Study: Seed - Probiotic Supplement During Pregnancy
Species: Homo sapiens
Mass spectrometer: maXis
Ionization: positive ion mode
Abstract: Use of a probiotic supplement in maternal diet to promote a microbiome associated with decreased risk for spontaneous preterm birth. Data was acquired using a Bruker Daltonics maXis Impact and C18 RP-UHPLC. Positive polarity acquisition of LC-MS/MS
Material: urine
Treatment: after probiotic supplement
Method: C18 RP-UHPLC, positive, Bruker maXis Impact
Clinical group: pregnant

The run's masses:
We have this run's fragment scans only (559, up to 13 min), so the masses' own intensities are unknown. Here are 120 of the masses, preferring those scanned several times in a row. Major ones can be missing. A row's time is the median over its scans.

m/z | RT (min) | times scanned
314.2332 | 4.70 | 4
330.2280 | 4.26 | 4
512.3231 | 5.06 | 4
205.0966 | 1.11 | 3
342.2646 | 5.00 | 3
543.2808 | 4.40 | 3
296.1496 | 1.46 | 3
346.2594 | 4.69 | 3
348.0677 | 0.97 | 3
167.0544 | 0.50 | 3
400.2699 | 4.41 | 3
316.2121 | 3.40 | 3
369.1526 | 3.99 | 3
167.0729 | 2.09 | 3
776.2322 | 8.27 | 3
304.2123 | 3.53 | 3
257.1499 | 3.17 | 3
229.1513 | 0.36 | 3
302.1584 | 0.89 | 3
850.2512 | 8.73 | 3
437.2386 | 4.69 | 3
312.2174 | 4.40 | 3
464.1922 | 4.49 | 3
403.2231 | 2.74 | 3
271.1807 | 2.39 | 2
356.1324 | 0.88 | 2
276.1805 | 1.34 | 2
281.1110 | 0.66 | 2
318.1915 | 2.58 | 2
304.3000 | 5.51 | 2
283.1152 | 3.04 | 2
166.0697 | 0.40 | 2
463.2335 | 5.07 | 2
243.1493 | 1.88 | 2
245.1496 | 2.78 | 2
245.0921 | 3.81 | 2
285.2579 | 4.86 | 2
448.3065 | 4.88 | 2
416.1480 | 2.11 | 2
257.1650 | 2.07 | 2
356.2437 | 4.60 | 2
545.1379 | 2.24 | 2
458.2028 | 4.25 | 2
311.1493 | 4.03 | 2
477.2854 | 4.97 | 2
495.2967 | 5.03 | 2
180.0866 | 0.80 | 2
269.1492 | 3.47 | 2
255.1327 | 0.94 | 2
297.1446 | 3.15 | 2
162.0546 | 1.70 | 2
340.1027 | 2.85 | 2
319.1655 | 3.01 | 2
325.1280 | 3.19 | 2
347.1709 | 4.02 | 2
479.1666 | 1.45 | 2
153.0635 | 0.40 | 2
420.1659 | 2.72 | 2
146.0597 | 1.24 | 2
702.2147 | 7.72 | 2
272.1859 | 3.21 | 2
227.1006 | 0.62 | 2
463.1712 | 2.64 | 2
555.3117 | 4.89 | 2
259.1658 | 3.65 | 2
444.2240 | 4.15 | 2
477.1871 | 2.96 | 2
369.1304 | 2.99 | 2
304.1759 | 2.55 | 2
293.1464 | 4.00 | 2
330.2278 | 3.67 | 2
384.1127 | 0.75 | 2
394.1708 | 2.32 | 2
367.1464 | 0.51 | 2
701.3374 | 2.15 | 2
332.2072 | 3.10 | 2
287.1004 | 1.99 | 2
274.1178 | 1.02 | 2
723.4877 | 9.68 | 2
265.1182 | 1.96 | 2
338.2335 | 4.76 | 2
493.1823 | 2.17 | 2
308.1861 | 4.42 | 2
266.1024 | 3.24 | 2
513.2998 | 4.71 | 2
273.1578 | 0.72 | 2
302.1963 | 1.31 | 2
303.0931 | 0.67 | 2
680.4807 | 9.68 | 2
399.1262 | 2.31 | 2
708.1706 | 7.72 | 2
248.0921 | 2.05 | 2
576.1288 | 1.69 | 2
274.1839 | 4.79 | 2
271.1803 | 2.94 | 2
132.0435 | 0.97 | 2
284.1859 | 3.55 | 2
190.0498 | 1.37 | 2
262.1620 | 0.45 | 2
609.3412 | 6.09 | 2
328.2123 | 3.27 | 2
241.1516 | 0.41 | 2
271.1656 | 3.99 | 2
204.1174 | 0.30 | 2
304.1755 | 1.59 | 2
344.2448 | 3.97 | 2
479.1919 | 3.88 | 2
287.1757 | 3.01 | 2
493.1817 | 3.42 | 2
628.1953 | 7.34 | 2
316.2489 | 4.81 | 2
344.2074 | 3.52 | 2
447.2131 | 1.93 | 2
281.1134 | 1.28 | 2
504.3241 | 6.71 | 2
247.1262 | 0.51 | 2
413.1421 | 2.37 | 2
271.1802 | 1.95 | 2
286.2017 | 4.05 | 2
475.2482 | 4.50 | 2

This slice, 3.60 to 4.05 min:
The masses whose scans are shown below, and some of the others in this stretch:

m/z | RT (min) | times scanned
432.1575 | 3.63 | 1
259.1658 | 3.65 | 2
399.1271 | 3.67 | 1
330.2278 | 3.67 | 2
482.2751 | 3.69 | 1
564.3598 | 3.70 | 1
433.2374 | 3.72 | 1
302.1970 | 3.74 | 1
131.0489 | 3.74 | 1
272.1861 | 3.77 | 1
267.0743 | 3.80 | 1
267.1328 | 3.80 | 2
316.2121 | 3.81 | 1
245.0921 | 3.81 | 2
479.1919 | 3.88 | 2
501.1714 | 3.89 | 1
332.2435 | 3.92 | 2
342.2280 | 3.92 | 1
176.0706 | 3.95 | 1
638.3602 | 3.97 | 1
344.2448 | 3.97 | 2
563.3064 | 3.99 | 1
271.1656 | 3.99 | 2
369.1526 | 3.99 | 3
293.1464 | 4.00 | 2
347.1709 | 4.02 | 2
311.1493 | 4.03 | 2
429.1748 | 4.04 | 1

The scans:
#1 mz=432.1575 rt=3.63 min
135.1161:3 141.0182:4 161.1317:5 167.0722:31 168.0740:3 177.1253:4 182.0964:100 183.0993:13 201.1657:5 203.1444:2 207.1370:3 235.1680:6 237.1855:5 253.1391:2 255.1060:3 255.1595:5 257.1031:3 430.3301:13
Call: Ranked ion formulas (unconfirmed): C21H26N3O5S+, score 0.22. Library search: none.

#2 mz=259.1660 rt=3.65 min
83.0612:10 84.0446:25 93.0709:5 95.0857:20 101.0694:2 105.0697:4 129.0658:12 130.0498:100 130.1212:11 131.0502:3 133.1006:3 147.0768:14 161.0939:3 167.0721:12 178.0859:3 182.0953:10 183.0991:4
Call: Tentatively 4-methylhexanoylglutamine, CCC(C)CCC(=O)NC(CCC(N)=O)C(=O)O or a related isomer (C12H22N2O4, [M+H]+). (p = 0.52).
Assigned peaks: 83.0612 = C4H7N2+; 84.0446 = C4H6NO+; 93.0709 = C7H9+; 95.0857 = C7H11+; 129.0658 = C5H9N2O2+; 130.0498 = C5H8NO3+; 130.1212 = C7H16NO+; 147.0768 = C5H11N2O3+

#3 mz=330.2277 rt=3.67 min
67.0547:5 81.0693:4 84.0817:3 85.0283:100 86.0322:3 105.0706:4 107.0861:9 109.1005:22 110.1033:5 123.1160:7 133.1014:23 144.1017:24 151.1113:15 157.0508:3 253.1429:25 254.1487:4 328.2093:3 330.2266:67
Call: acylcarnitine; CAR 10:1;O; C17H31NO5; [M+H]+.
Assigned peaks: 67.0547 = C5H7+; 85.0283 = C4H5O2+; 107.0861 = C8H11+; 109.1005 = C8H13+; 123.1160 = C9H15+; 133.1014 = C10H13+; 144.1017 = C7H14NO2+; 151.1113 = C10H15O+; 253.1429 = C14H21O4+; 330.2266 = precursor

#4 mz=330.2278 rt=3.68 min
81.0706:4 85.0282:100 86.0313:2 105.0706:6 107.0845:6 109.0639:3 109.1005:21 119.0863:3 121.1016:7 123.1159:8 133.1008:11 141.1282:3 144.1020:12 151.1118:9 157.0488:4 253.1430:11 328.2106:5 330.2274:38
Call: Level 3: CAR 10:1;O | C17H31NO5 | [M+H]+.
Assigned peaks: 81.0706 = C6H9+; 85.0282 = C4H5O2+; 105.0706 = C8H9+; 107.0845 = C8H11+; 109.1005 = C8H13+; 121.1016 = C9H13+; 123.1159 = C9H15+; 133.1008 = C10H13+; 144.1020 = C7H14NO2+; 151.1118 = C10H15O+; 253.1430 = C14H21O4+; 330.2274 = precursor

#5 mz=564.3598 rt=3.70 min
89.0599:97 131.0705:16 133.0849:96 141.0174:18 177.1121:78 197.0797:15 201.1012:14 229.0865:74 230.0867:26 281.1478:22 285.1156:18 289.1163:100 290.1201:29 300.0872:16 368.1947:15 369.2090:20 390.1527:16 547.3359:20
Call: Tentative composition C24H54NO13+. (p = 0.90).
Assigned peaks: 89.0599 = C4H9O2+; 131.0705 = C6H11O3+; 133.0849 = C6H13O3+; 141.0174 = C6H5O4+; 177.1121 = C8H17O4+; 197.0797 = C10H13O4+; 229.0865 = C14H13O3+; 230.0867 = C6H16NO8+; 285.1156 = C10H21O9+; 289.1163 = C12H19NO7+•

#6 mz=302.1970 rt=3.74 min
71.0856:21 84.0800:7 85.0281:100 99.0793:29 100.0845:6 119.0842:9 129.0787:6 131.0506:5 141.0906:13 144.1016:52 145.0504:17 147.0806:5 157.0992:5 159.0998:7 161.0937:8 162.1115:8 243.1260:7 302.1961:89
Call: [M+H]+ of CAR 8:1;O, C15H27NO5 (rule-based lipid annotation).
Assigned peaks: 71.0856 = C5H11+; 84.0800 = C5H10N+; 85.0281 = C4H5O2+; 99.0793 = C6H11O+; 119.0842 = C9H11+; 141.0906 = C8H13O2+; 144.1016 = C7H14NO2+; 145.0504 = C6H9O4+; 147.0806 = C10H11O+; 162.1115 = C7H16NO3+; 302.1961 = precursor

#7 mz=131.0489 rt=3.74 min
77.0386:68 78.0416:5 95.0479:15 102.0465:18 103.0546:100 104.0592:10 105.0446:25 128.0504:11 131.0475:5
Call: Composition C9H7O+; not identified further. (p = 1.00).
Assigned peaks: 77.0386 = C6H5+; 102.0465 = C8H6+•; 103.0546 = C8H7+; 131.0475 = precursor

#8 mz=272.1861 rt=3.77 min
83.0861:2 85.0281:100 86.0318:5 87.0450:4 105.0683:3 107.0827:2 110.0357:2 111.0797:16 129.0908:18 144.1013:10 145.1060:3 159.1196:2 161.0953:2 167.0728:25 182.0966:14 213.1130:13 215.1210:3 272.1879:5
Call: Fragments are those of a acylcarnitine. Mass fits CAR 7:1, C14H25NO4, as [M+H]+.
Assigned peaks: 85.0281 = C4H5O2+; 111.0797 = C7H11O+; 129.0908 = C7H13O2+; 144.1013 = C7H14NO2+; 213.1130 = C11H17O4+; 272.1879 = precursor

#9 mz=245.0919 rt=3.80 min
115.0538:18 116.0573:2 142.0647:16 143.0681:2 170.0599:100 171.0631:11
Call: C13H13N2O3+; most likely C13H12N2O3 as [M+H]+. No structure assigned. (p = 1.00).
Assigned peaks: 115.0538 = C9H7+; 142.0647 = C10H8N+; 170.0599 = C11H8NO+

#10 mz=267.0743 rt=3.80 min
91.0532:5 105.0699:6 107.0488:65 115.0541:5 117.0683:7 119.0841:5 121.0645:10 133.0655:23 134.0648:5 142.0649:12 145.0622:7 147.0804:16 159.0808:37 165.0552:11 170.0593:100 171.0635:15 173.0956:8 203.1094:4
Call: Appears at about the same time as scan 9, and together they fit one molecule, C13H12N2O3, as [M+H]+ there and [M+Na]+ here. The ion is then C13H12N2NaO3+.
Assigned peaks: 91.0532 = C7H7+; 105.0699 = C8H9+; 107.0488 = C7H7O+; 115.0541 = C9H7+; 119.0841 = C9H11+; 121.0645 = C8H9O+; 133.0655 = C9H9O+; 142.0649 = C10H8N+; 147.0804 = C10H11O+; 159.0808 = C11H11O+; 165.0552 = C9H9O3+; 170.0593 = C11H8NO+

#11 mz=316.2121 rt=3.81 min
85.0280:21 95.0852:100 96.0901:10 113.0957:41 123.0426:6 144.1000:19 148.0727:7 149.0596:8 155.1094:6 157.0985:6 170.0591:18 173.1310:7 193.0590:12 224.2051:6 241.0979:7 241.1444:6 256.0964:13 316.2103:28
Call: Tentative composition C16H30NO5+. (p = 0.69).
Assigned peaks: 85.0280 = C4H5O2+; 95.0852 = C7H11+; 113.0957 = C7H13O+; 123.0426 = C7H7O2+; 149.0596 = C9H9O2+; 173.1310 = C13H17+; 241.1444 = C13H21O4+; 316.2103 = precursor

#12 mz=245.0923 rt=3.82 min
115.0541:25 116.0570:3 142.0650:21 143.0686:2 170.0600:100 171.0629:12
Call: C13H13N2O3+; most likely C13H12N2O3 as [M+H]+. No structure assigned. (p = 1.00).
Assigned peaks: 115.0541 = C9H7+; 142.0650 = C10H8N+; 170.0600 = C11H8NO+

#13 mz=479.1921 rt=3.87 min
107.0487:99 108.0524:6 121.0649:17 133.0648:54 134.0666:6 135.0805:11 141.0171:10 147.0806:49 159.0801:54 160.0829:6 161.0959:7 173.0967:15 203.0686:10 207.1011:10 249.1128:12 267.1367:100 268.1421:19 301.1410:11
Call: C24H31O10+; most likely C24H30O10 as [M+H]+. No structure assigned. (p = 0.95).
Assigned peaks: 107.0487 = C7H7O+; 121.0649 = C8H9O+; 133.0648 = C9H9O+; 135.0805 = C9H11O+; 141.0171 = C6H5O4+; 147.0806 = C10H11O+; 159.0801 = C11H11O+; 161.0959 = C11H13O+; 173.0967 = C12H13O+; 203.0686 = C12H11O3+; 207.1011 = C12H15O3+; 249.1128 = C14H17O4+; 267.1367 = C18H19O2+; 301.1410 = C18H21O4+
Possible structures for C24H30O10 [M+H]+ (probability): Enterodiol glucuronide, O=C(O)C1OC(Oc2cccc(CC(CO)C(CO)Cc3cccc(O)c3)c2)C(O)C(O)C1O 0.11; something else 0.89

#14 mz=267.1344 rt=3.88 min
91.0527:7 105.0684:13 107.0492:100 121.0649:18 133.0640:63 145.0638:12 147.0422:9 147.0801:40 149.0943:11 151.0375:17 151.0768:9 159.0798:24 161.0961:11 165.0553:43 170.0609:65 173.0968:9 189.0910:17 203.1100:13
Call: Tentative composition C13H19N2O4+. The call may need more than this one scan. (p = 0.69).
Assigned peaks: 105.0684 = C8H9+; 107.0492 = C7H7O+; 121.0649 = C8H9O+; 133.0640 = C9H9O+; 145.0638 = C10H9O+; 147.0801 = C10H11O+; 151.0375 = C8H7O3+; 159.0798 = C11H11O+; 161.0961 = C11H13O+; 165.0553 = C9H9O3+; 170.0609 = C11H8NO+; 173.0968 = C12H13O+; 189.0910 = C12H13O2+

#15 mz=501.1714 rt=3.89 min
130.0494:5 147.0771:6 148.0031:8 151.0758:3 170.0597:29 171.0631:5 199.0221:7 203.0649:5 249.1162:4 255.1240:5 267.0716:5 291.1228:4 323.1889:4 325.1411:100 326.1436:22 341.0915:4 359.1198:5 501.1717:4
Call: Elutes with scan 13, and the two masses fit one molecule, C24H30O10, as [M+H]+ there and [M+Na]+ here. The ion is then C24H30NaO10+.
Assigned peaks: 147.0771 = C8H12NaO+; 255.1240 = C13H19O5+; 267.0716 = C9H15O9+; 325.1411 = C18H22NaO4+; 501.1717 = precursor

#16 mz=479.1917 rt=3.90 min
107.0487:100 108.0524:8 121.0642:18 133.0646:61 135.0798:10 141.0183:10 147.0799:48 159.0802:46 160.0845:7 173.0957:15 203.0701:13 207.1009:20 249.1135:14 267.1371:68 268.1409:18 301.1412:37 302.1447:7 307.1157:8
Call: C24H31O10+; most likely C24H30O10 as [M+H]+. No structure assigned. (p = 0.94).
Assigned peaks: 107.0487 = C7H7O+; 121.0642 = C8H9O+; 133.0646 = C9H9O+; 135.0798 = C9H11O+; 141.0183 = C6H5O4+; 147.0799 = C10H11O+; 159.0802 = C11H11O+; 173.0957 = C12H13O+; 203.0701 = C12H11O3+; 207.1009 = C12H15O3+; 267.1371 = C18H19O2+; 301.1412 = C18H21O4+; 307.1157 = C16H19O6+
Possible structures for C24H30O10 [M+H]+ (probability): Enterodiol glucuronide, O=C(O)C1OC(Oc2cccc(CC(CO)C(CO)Cc3cccc(O)c3)c2)C(O)C(O)C1O 0.11; something else 0.89

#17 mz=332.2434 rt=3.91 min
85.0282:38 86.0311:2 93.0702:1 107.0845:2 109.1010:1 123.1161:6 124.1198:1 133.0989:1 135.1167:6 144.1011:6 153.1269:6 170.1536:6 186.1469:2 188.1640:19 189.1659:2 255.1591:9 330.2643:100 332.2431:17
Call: Low-mass fragments fit 123.1161 C9H15+, 85.0282 C4H5O2+. No formula scored well. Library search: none.

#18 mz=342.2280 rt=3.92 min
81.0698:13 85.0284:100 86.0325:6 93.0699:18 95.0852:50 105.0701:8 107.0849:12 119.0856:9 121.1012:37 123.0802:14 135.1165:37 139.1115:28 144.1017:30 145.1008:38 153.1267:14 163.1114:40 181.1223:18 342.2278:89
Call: CAR 11:2;O, C18H31NO5, [M+H]+; acylcarnitine by its class-specific fragments. The places of the oxygens and of any double bond are not determined.
Assigned peaks: 81.0698 = C6H9+; 85.0284 = C4H5O2+; 93.0699 = C7H9+; 95.0852 = C7H11+; 105.0701 = C8H9+; 107.0849 = C8H11+; 119.0856 = C9H11+; 121.1012 = C9H13+; 123.0802 = C8H11O+; 135.1165 = C10H15+; 139.1115 = C9H15O+; 144.1017 = C7H14NO2+; 145.1008 = C11H13+; 153.1267 = C10H17O+; 163.1114 = C11H15O+; 181.1223 = C11H17O2+; 342.2278 = precursor

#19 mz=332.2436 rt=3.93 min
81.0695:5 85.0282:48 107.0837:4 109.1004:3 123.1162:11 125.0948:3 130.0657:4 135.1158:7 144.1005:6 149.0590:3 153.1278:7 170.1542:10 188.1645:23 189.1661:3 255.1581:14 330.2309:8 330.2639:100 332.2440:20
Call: Level 3: CAR 10:0;O | C17H33NO5 | [M+H]+. Only the carbons, unsaturation and extra oxygens of the chain are known.
Assigned peaks: 81.0695 = C6H9+; 85.0282 = C4H5O2+; 123.1162 = C9H15+; 130.0657 = C9H8N+; 135.1158 = C10H15+; 144.1005 = C7H14NO2+; 153.1278 = C10H17O+; 170.1542 = C10H20NO+; 188.1645 = C10H22NO2+; 255.1581 = C14H23O4+; 332.2440 = precursor

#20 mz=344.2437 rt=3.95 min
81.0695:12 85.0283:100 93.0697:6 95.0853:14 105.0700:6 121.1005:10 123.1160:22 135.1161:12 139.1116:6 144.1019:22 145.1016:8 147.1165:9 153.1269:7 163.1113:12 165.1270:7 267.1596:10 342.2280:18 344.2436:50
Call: Lipid: CAR 11:1;O (C18H33NO5, [M+H]+).
Assigned peaks: 81.0695 = C6H9+; 85.0283 = C4H5O2+; 93.0697 = C7H9+; 95.0853 = C7H11+; 105.0700 = C8H9+; 121.1005 = C9H13+; 123.1160 = C9H15+; 135.1161 = C10H15+; 139.1116 = C9H15O+; 144.1019 = C7H14NO2+; 145.1016 = C11H13+; 147.1165 = C11H15+; 153.1269 = C10H17O+; 163.1113 = C11H15O+; 165.1270 = C11H17O+; 267.1596 = C15H23O4+; 344.2436 = precursor

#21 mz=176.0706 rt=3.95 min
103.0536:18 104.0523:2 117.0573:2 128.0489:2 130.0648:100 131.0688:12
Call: C10H10NO2+; most likely C10H9NO2 as [M+H]+. No structure assigned. (p = 1.00).
Assigned peaks: 103.0536 = C8H7+; 130.0648 = C9H8N+
Possible structures for C10H9NO2 [M+H]+ (probability): Indole-3-acetic acid, O=C(O)Cc1c[nH]c2ccccc12 0.35; something else 0.65

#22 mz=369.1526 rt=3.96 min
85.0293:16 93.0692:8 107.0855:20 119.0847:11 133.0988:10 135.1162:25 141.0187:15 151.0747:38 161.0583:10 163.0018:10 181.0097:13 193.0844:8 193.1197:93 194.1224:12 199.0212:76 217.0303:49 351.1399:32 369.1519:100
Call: C16H26NaO8+; most likely C16H26O8 as [M+Na]+. No structure assigned. (p = 0.91).
Assigned peaks: 85.0293 = C4H5O2+; 93.0692 = C7H9+; 107.0855 = C8H11+; 119.0847 = C9H11+; 135.1162 = C10H15+; 141.0187 = C6H5O4+; 151.0747 = C9H11O2+; 161.0583 = C10H9O2+; 181.0097 = C6H6NaO5+; 193.1197 = C10H18NaO2+; 199.0212 = C6H8NaO6+; 217.0303 = C6H10NaO7+; 351.1399 = C16H24NaO7+; 369.1519 = precursor

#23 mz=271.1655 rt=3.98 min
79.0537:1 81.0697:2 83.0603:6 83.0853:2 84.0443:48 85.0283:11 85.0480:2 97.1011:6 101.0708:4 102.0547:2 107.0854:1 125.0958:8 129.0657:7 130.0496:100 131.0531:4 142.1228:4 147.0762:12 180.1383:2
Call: C13H23N2O4+; most likely C13H22N2O4 as [M+H]+. No structure assigned. (p = 0.94).
Assigned peaks: 83.0603 = C4H7N2+; 84.0443 = C4H6NO+; 85.0283 = C4H5O2+; 97.1011 = C7H13+; 101.0708 = C4H9N2O+; 125.0958 = C8H13O+; 129.0657 = C5H9N2O2+; 130.0496 = C5H8NO3+; 147.0762 = C5H11N2O3+

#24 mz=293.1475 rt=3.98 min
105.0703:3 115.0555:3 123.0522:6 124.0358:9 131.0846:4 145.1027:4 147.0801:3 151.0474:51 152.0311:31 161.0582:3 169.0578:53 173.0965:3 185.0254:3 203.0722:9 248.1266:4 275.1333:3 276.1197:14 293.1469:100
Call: Comes out with scan 23, and the two masses fit one molecule, C13H22N2O4, as [M+H]+ there and [M+Na]+ here. The ion is then C13H22N2NaO4+.
Assigned peaks: 105.0703 = C8H9+; 123.0522 = C4H8N2NaO+; 124.0358 = C4H7NNaO2+; 131.0846 = C10H11+; 147.0801 = C10H11O+; 151.0474 = C5H8N2NaO2+; 152.0311 = C5H7NNaO3+; 161.0582 = C10H9O2+; 169.0578 = C5H10N2NaO3+; 173.0965 = C12H13O+; 248.1266 = C12H19NNaO3+; 276.1197 = C13H19NNaO4+; 293.1469 = precursor

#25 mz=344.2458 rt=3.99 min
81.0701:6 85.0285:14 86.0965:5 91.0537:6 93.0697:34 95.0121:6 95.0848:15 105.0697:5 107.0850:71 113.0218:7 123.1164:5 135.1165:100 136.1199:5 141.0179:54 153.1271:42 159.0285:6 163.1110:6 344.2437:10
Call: Tentative composition C18H34NO5+. This scan alone may not settle the call. (p = 0.74).
Assigned peaks: 81.0701 = C6H9+; 85.0285 = C4H5O2+; 86.0965 = C5H12N+; 91.0537 = C7H7+; 93.0697 = C7H9+; 95.0121 = C5H3O2+; 95.0848 = C7H11+; 105.0697 = C8H9+; 107.0850 = C8H11+; 113.0218 = C5H5O3+; 123.1164 = C9H15+; 135.1165 = C10H15+; 141.0179 = C6H5O4+; 153.1271 = C10H17O+; 159.0285 = C6H7O5+; 163.1110 = C11H15O+; 344.2437 = precursor

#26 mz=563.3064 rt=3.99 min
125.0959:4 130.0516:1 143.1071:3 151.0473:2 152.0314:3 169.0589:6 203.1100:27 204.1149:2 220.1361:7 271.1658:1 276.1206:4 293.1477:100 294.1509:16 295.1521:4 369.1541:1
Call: Elutes with scan 23, and together they fit one molecule, C13H22N2O4, as [M+H]+ there and [2M+Na]+ here. So this ion is probably C26H44N4NaO8+.
Assigned peaks: 169.0589 = C5H10N2NaO3+; 203.1100 = C5H16N4NaO3+

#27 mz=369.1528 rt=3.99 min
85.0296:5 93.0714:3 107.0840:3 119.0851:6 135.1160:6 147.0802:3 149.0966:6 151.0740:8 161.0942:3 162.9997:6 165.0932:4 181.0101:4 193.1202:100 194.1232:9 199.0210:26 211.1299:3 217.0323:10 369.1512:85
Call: C16H26NaO8+; most likely C16H26O8 as [M+Na]+. No structure assigned. (p = 0.90).
Assigned peaks: 119.0851 = C9H11+; 135.1160 = C10H15+; 149.0966 = C10H13O+; 151.0740 = C9H11O2+; 162.9997 = C6H4NaO4+; 181.0101 = C6H6NaO5+; 193.1202 = C10H18NaO2+; 199.0210 = C6H8NaO6+; 369.1512 = precursor

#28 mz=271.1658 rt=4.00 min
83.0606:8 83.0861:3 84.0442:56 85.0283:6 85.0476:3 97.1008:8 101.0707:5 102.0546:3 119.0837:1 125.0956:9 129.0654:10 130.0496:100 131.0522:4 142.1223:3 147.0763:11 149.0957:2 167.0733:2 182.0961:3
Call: C13H23N2O4+; most likely C13H22N2O4 as [M+H]+. No structure assigned. (p = 0.94).
Assigned peaks: 83.0606 = C4H7N2+; 84.0442 = C4H6NO+; 85.0283 = C4H5O2+; 97.1008 = C7H13+; 101.0707 = C4H9N2O+; 125.0956 = C8H13O+; 129.0654 = C5H9N2O2+; 130.0496 = C5H8NO3+; 147.0763 = C5H11N2O3+

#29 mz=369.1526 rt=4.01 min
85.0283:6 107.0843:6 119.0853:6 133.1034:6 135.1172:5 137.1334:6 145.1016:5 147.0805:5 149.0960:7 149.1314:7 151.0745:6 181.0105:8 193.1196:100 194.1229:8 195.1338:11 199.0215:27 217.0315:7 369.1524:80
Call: Tentative composition C16H26NaO8+. (p = 0.83).
Assigned peaks: 85.0283 = C4H5O2+; 107.0843 = C8H11+; 119.0853 = C9H11+; 135.1172 = C10H15+; 145.1016 = C11H13+; 147.0805 = C10H11O+; 149.0960 = C10H13O+; 149.1314 = C11H17+; 151.0745 = C9H11O2+; 181.0105 = C6H6NaO5+; 193.1196 = C10H18NaO2+; 195.1338 = C10H20NaO2+; 199.0215 = C6H8NaO6+; 217.0315 = C6H10NaO7+; 369.1524 = precursor

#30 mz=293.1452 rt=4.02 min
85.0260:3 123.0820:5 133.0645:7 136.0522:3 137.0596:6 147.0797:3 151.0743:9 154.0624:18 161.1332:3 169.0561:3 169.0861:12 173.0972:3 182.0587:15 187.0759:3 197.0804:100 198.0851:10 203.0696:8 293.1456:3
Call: Comes out with scan 23, and the two masses fit one molecule, C13H22N2O4, as [M+H]+ there and [M+Na]+ here. A weak lead: FA 8:1 amide of glutamine, C13H22N2O4, [M+Na]+. This scan alone may not settle the call. (p = 0.50).
Assigned peaks: 133.0645 = C9H9O+; 137.0596 = C8H9O2+; 151.0743 = C9H11O2+; 169.0861 = C9H13O3+; 197.0804 = C10H13O4+; 293.1456 = precursor

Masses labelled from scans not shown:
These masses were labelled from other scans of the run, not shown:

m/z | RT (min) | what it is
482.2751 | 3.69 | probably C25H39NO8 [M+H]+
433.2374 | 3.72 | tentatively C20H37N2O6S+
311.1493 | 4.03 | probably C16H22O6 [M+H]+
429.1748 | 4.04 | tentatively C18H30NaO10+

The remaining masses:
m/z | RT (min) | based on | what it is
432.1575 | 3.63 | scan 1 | unknown
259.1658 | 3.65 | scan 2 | tentatively 4-methylhexanoylglutamine or an isomer, C12H22N2O4 [M+H]+
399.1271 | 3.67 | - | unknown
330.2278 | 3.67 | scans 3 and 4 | CAR 10:1;O, C17H31NO5 [M+H]+
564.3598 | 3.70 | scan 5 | tentatively C24H54NO13+
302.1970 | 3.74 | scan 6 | CAR 8:1;O, C15H27NO5 [M+H]+
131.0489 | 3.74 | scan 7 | C9H7O+
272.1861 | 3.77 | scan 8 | CAR 7:1, C14H25NO4 [M+H]+
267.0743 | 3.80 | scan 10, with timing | probably [M+Na]+ of the molecule that gives 245.0921 (C13H12N2O3)
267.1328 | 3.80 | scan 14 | tentatively C13H19N2O4+
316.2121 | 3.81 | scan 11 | tentatively C16H30NO5+
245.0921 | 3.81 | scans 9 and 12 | probably C13H12N2O3 [M+H]+
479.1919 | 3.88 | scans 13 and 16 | probably C24H30O10 [M+H]+
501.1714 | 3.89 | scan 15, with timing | probably [M+Na]+ of the molecule that gives 479.1919 (C24H30O10)
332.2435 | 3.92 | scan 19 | CAR 10:0;O, C17H33NO5 [M+H]+
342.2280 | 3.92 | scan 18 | CAR 11:2;O, C18H31NO5 [M+H]+
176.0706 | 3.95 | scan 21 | probably C10H9NO2 [M+H]+
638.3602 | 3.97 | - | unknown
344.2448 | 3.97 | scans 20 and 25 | CAR 11:1;O, C18H33NO5 [M+H]+
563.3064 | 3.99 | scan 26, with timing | probably [2M+Na]+ of the molecule that gives 293.1464 (tentatively FA 8:1 amide of glutamine)
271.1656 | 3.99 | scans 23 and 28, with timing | probably [M+H]+ of the molecule that gives 293.1464 (tentatively FA 8:1 amide of glutamine)
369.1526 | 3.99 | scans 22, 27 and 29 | probably C16H26O8 [M+Na]+
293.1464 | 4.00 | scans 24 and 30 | tentatively FA 8:1 amide of glutamine, C13H22N2O4 [M+Na]+
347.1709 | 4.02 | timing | probably [M+H]+ of the molecule that gives 369.1526 (C16H26O8)

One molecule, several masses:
- At 3.81 min, 2 masses probably come from one molecule, C13H12N2O3: 245.0921 [M+H]+ and 267.0743 [M+Na]+.
- At 3.88 min, 2 masses probably come from one molecule, C24H30O10: 479.1919 [M+H]+ and 501.1714 [M+Na]+.
- At 3.99 min, 2 masses probably come from one molecule, C16H26O8: 369.1526 [M+Na]+ and 347.1709 [M+H]+.
- At 4.00 min, 3 masses probably come from one molecule, tentatively FA 8:1 amide of glutamine (C13H22N2O4): 293.1464 [M+Na]+, 271.1656 [M+H]+ and 563.3064 [2M+Na]+.